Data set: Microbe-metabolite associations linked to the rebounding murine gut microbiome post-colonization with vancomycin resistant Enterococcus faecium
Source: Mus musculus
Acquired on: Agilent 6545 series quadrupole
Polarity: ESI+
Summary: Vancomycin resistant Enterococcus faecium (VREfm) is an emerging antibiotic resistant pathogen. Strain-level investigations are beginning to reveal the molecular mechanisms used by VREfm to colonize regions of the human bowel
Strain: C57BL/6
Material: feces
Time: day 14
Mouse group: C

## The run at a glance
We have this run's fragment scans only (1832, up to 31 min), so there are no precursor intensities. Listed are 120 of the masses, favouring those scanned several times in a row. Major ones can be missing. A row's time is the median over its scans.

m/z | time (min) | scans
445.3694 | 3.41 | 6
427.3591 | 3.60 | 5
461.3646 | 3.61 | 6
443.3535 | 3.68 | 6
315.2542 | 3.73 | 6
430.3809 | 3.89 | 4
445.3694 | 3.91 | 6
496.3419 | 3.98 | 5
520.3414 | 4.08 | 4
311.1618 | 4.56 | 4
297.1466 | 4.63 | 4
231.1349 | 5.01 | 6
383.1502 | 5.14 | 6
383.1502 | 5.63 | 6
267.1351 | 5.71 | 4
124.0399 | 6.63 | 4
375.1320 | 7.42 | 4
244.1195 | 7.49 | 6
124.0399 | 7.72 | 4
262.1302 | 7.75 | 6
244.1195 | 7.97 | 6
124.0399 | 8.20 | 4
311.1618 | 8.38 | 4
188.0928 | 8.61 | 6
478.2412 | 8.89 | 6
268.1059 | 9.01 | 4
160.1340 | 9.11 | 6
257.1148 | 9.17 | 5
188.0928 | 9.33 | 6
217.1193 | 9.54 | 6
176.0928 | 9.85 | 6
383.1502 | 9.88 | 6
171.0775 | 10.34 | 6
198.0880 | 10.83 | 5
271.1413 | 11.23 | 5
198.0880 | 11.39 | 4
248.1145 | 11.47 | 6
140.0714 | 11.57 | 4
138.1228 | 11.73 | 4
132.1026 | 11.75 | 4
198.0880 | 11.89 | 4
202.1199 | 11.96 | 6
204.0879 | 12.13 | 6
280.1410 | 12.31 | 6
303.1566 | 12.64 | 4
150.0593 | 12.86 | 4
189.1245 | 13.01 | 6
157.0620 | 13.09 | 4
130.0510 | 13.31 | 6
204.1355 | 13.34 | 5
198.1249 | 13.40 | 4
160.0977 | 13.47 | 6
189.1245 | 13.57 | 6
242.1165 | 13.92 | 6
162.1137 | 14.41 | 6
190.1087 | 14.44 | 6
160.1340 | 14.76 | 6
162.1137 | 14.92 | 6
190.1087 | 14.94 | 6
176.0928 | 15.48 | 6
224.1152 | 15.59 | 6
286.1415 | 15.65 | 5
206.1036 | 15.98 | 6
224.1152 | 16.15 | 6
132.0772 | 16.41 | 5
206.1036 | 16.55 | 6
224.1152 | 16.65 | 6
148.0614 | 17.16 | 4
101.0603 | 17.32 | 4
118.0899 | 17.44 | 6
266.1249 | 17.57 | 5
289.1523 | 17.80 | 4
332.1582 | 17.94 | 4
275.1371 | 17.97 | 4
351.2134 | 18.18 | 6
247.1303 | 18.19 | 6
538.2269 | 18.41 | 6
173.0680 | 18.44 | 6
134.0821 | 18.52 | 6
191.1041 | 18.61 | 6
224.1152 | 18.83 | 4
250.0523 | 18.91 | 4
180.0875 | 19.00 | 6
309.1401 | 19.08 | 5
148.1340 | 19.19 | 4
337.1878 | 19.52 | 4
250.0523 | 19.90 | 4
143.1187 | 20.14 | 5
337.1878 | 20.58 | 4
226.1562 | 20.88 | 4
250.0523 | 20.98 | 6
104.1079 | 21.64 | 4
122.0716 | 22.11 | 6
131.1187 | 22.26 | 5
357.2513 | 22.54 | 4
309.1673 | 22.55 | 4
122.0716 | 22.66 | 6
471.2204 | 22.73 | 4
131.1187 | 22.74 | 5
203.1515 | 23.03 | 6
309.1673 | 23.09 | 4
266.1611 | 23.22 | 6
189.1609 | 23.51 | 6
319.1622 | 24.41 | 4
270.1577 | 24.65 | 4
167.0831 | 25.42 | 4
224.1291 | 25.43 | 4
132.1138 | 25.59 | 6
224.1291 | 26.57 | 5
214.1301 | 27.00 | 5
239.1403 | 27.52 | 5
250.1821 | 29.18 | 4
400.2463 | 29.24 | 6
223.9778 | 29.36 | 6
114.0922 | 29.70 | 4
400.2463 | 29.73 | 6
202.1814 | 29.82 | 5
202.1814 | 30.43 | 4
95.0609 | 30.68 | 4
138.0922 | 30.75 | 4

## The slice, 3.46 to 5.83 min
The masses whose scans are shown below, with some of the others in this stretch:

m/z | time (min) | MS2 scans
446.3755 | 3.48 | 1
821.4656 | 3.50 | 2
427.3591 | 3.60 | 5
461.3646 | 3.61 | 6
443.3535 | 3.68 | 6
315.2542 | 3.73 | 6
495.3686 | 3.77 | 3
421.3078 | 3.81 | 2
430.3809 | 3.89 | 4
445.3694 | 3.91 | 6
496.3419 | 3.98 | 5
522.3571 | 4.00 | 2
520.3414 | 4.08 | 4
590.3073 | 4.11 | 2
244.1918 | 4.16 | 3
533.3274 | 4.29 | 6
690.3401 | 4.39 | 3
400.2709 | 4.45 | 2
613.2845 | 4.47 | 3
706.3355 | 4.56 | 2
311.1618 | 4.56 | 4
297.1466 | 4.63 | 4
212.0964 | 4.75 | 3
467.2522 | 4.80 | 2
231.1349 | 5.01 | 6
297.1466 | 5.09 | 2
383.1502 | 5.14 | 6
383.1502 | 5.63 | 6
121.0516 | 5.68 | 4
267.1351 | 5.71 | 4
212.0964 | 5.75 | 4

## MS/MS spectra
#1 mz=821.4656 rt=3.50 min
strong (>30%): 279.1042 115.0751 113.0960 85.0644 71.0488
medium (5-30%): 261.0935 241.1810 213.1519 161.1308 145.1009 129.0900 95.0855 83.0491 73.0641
Small ions: 145.1009 C11H13+, 115.0751 C6H11O2+, 113.0960 C7H13O+, 85.0644 C5H9O+, 71.0488 C4H7O+.

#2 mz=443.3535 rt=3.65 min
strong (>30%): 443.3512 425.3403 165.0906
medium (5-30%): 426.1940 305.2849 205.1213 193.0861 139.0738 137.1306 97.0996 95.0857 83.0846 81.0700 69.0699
Neutral losses: H2O to 425.3403. Tentative composition C29H47O3+.

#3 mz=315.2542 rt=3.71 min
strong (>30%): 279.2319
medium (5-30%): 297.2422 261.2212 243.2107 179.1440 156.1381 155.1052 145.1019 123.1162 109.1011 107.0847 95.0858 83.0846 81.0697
Ion formula C18H35O4+; adduct and structure open.

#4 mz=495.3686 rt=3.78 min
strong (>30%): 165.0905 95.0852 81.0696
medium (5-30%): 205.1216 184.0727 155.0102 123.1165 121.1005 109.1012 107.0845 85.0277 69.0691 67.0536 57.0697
Small ions: 123.1165 C9H15+, 121.1005 C9H13+, 109.1012 C8H13+, 95.0852 C7H11+, 81.0696 C6H9+.

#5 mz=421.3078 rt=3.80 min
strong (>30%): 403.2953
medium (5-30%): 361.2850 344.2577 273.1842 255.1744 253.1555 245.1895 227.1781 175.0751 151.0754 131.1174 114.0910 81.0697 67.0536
Ion C24H41N2O4+, likely [M+H]+ of C24H40N2O4; structure open.

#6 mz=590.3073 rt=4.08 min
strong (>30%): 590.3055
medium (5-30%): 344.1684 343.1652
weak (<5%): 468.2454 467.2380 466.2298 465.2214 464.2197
Ion C33H41N4O6+, likely [M+H]+ of C33H40N4O6; structure open. The selected precursor is its M+1 isotope peak.

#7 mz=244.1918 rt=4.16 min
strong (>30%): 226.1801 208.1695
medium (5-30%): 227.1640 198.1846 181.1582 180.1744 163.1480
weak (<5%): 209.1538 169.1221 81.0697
Ion C13H26NO3+, likely [M+H]+ of C13H25NO3; structure open.
Structure candidates for C13H25NO3 [M+H]+, most likely first:
- 21% 13-amino-13-oxotridecanoic acid, NC(=O)CCCCCCCCCCCC(=O)O (in silico)
- 79% none of these

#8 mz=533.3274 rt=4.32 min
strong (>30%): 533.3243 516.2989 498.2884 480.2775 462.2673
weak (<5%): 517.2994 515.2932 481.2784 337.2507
Taurocholic acid, C26H45NO7S, [M+NH4]+, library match (level 2). SMILES C(CC(C)C1CCC2C3C(O)CC4CC(O)CCC4(C)C3CC(O)C12C)C(O)=NCCS(=O)(=O)O

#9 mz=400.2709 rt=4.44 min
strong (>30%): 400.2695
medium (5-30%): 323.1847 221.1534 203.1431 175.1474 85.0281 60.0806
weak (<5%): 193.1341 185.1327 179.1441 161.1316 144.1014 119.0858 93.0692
Fragments are those of a acylcarnitine. Mass fits CAR 14:2;O2, C21H37NO6, as [M+H]+.

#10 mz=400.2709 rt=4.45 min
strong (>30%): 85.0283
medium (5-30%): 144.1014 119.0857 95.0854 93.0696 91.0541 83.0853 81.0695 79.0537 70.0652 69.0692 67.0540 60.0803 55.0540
Level 3: CAR 14:2;O2 | C21H37NO6 | [M+H]+.

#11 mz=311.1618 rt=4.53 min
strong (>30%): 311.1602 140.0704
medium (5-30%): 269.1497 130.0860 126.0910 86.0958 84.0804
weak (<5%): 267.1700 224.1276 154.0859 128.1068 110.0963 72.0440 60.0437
Ion C15H23N2O5+, likely [M+H]+ of C15H22N2O5; structure open.
Structure candidates for C15H22N2O5 [M+H]+, most likely first:
- 7% COc1cn(CCCCC(NC(C)=O)C(=O)O)c(C)cc1=O (in silico)
- 3% CCc1c(O)c(=O)ccn1CCCCC(NC(C)=O)C(=O)O (in silico)
- 90% none of these

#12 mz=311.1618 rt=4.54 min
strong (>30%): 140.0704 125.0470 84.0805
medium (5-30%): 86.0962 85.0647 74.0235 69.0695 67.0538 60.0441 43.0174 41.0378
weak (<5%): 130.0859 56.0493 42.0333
Ion C15H23N2O5+, likely [M+H]+ of C15H22N2O5; structure open.
Structure candidates for C15H22N2O5 [M+H]+, most likely first:
- 10% COc1c(C)n(CCCCC(NC(C)=O)C(=O)O)ccc1=O (in silico)
- 3% COc1cn(CCCCC(NC(C)=O)C(=O)O)c(C)cc1=O (in silico)
- 87% none of these

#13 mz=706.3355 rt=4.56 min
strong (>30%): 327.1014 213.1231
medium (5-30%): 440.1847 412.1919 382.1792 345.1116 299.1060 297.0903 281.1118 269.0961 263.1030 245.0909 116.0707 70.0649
Formula only (level 4): C37H42F3N7O4, [M+H]+.

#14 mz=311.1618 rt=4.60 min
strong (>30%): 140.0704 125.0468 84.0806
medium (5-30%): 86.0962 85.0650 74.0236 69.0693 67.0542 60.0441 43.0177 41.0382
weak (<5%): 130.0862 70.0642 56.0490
Ion C15H23N2O5+, likely [M+H]+ of C15H22N2O5; structure open.
Structure candidates for C15H22N2O5 [M+H]+, most likely first:
- 10% COc1c(C)n(CCCCC(NC(C)=O)C(=O)O)ccc1=O (in silico)
- 3% COc1cn(CCCCC(NC(C)=O)C(=O)O)c(C)cc1=O (in silico)
- 87% none of these

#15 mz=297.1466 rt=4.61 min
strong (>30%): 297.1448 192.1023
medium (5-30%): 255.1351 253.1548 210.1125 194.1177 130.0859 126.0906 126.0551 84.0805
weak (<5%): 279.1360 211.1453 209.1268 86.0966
Ion C14H21N2O5+, likely [M+H]+ of C14H20N2O5; structure open. Class: Carboxylic acids and derivatives.
Structure candidates for C14H20N2O5 [M+H]+, most likely first:
- 7% CC(=O)NC(CCCCn1cc(O)c(=O)cc1C)C(=O)O (in silico)
- 5% CC(=O)NC(CCCCn1ccc(=O)c(O)c1C)C(=O)O (in silico)
- 4% CC(=O)NC(CCCCNCC(=O)c1ccco1)C(=O)O (in silico)
- 84% none of these

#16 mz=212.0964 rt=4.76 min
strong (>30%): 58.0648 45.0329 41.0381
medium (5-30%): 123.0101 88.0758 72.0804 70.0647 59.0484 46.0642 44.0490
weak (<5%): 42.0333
Likely C[N+](C)(CCO)CCCS(=O)(=O)[O-] (C7H18NO4S, [M]+).
Structure candidates for C7H17NO4S [M]+, most likely first:
- 81% C[N+](C)(CCO)CCCS(=O)(=O)[O-]
- 19% none of these

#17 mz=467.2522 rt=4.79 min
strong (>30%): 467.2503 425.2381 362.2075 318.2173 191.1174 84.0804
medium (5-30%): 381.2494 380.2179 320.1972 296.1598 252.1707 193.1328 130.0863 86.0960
Neutral losses: C2H2O to 425.2381, C3H2O3 to 381.2494. Tentative composition C22H35N4O7+.
Structure candidates for C22H34N4O7 [M+H]+, most likely first:
- 11% CC(=O)NC(CCCCN=c1ccn(CCCCC(NC(C)=O)C(=O)O)c(C)c1O)C(=O)O
- 89% none of these

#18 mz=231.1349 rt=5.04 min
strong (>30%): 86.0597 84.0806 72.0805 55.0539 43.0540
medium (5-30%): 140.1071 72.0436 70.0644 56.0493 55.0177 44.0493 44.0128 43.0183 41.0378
Ion C10H19N2O4+, likely [M+H]+ of C10H18N2O4; structure open.
Structure candidates for C10H18N2O4 [M+H]+, most likely first:
- 17% CC(C)C(NC(=O)CCCC(N)=O)C(=O)O (in silico)
- 83% none of these

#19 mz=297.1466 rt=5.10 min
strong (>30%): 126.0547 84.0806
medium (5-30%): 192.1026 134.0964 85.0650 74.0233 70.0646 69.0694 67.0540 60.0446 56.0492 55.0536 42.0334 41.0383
Ion C14H21N2O5+, likely [M+H]+ of C14H20N2O5; structure open. Class: Carboxylic acids and derivatives. A better scan would help confirm this.
Structure candidates for C14H20N2O5 [M+H]+, most likely first:
- 6% CC(=O)NC(CCCCn1cc(O)c(=O)cc1C)C(=O)O (in silico)
- 4% CC(=O)NC(CCCCn1ccc(=O)c(O)c1C)C(=O)O (in silico)
- 3% CC(=O)NC(CCCCNCC(=O)c1ccco1)C(=O)O (in silico)
- 87% none of these

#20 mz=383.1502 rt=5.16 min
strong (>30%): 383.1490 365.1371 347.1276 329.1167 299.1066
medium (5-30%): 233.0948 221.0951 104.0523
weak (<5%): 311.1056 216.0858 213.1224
Neutral losses: H2O to 365.1371, 3 H2O to 329.1167. Tentative composition C14H27N2O8S+.
Structure candidates for C14H26N2O8S [M+H]+, most likely first:
- 11% CSCCC(NCC(=O)C(O)C(O)C(O)CO)C(=O)NC(C)C(=O)O (in silico)
- 89% none of these

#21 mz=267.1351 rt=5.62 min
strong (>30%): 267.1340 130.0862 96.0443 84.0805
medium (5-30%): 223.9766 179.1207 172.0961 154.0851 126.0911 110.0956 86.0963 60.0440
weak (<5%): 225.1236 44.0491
Ion formula C13H19N2O4+; adduct and structure open.
Structure candidates for C13H18N2O4 [M+H]+, most likely first:
- 12% CC(=O)NC(CCCCn1ccc(=O)cc1)C(=O)O (in silico)
- 3% CC(=O)NC(CCCC[n+]1cccc(O)c1)C(=O)[O-] (in silico)
- 85% none of these

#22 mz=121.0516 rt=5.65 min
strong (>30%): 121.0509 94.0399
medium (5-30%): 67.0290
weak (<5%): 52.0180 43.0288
Neutral losses: HCN to 94.0399. Likely Purine, c1ncc2nc[nH]c2n1 (C5H4N4, [M+H]+).
Structure candidates for C5H4N4 [M+H]+, most likely first:
- 86% Purine, c1ncc2nc[nH]c2n1
- 14% none of these

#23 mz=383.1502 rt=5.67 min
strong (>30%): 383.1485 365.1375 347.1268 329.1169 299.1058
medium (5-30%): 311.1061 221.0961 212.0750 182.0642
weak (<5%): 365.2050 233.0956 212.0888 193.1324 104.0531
Neutral losses: H2O to 365.1375, 2 H2O to 347.1268, 3 H2O to 329.1169. Tentative composition C14H27N2O8S+.
Structure candidates for C14H26N2O8S [M+H]+, most likely first:
- 11% CSCCC(NCC(=O)C(O)C(O)C(O)CO)C(=O)NC(C)C(=O)O (in silico)
- 89% none of these

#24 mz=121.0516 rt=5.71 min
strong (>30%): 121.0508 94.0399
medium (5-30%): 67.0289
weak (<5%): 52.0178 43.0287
Neutral losses: HCN to 94.0399. Likely Purine, c1ncc2nc[nH]c2n1 (C5H4N4, [M+H]+).
Structure candidates for C5H4N4 [M+H]+, most likely first:
- 86% Purine, c1ncc2nc[nH]c2n1
- 14% none of these

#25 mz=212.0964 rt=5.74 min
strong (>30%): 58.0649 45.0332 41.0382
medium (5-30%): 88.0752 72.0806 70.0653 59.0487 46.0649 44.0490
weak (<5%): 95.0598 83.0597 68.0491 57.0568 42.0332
Likely C[N+](C)(CCO)CCCS(=O)(=O)[O-] (C7H18NO4S, [M]+). Class: Organic sulfonic acids and derivatives.
Structure candidates for C7H17NO4S [M]+, most likely first:
- 81% C[N+](C)(CCO)CCCS(=O)(=O)[O-]
- 19% none of these

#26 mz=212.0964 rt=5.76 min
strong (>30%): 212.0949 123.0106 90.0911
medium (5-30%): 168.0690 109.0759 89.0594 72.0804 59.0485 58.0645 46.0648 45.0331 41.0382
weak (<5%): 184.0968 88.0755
Ion formula C7H18NO4S+; adduct and structure open.

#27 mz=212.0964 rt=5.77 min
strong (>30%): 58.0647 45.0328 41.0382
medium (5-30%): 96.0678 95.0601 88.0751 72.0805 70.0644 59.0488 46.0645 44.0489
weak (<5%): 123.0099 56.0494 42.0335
Likely C[N+](C)(CCO)CCCS(=O)(=O)[O-] (C7H18NO4S, [M]+). Class: Organic sulfonic acids and derivatives.
Structure candidates for C7H17NO4S [M]+, most likely first:
- 81% C[N+](C)(CCO)CCCS(=O)(=O)[O-]
- 19% none of these

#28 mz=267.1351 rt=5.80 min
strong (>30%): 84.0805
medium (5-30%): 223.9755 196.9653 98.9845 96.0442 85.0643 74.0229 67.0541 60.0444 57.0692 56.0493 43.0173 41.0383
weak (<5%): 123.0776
Tentative composition C13H19N2O4+.

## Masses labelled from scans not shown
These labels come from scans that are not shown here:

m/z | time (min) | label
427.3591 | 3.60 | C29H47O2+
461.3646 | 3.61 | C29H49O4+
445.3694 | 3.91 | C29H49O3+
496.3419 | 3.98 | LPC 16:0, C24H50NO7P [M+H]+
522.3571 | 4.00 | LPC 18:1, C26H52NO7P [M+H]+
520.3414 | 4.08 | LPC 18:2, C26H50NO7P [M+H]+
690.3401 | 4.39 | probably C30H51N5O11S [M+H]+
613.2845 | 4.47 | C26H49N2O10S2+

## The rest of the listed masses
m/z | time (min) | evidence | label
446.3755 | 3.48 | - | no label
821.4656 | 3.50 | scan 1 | no label
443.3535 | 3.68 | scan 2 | tentatively C29H47O3+
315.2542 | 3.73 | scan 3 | C18H35O4+
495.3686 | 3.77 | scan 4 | no label
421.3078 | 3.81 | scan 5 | probably C24H40N2O4 [M+H]+
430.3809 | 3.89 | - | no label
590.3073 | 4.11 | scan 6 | perhaps an isotope peak of C33H41N4O6+
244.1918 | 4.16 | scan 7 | probably C13H25NO3 [M+H]+
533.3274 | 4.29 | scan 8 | putatively Taurocholic acid, C26H45NO7S [M+NH4]+
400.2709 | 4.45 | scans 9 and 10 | CAR 14:2;O2, C21H37NO6 [M+H]+
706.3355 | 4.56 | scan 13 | probably C37H42F3N7O4 [M+H]+
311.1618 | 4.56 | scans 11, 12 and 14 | probably C15H22N2O5 [M+H]+
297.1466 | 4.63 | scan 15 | probably C14H20N2O5 [M+H]+
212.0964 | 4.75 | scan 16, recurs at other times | likely C[N+](C)(CCO)CCCS(=O)(=O)[O-], C7H18NO4S [M]+, usually a lab contaminant (perhaps background, or a peak's tail)
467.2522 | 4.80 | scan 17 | tentatively C22H35N4O7+
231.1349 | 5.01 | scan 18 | probably C10H18N2O4 [M+H]+
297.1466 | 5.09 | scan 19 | probably C14H20N2O5 [M+H]+
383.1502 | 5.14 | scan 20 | tentatively C14H27N2O8S+
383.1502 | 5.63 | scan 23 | tentatively C14H27N2O8S+
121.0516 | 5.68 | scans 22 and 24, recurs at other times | likely Purine, C5H4N4 [M+H]+ (perhaps background, or a peak's tail)
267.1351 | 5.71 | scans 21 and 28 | C13H19N2O4+
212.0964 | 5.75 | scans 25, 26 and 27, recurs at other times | likely C[N+](C)(CCO)CCCS(=O)(=O)[O-], C7H18NO4S [M]+, usually a lab contaminant (perhaps background, or a peak's tail)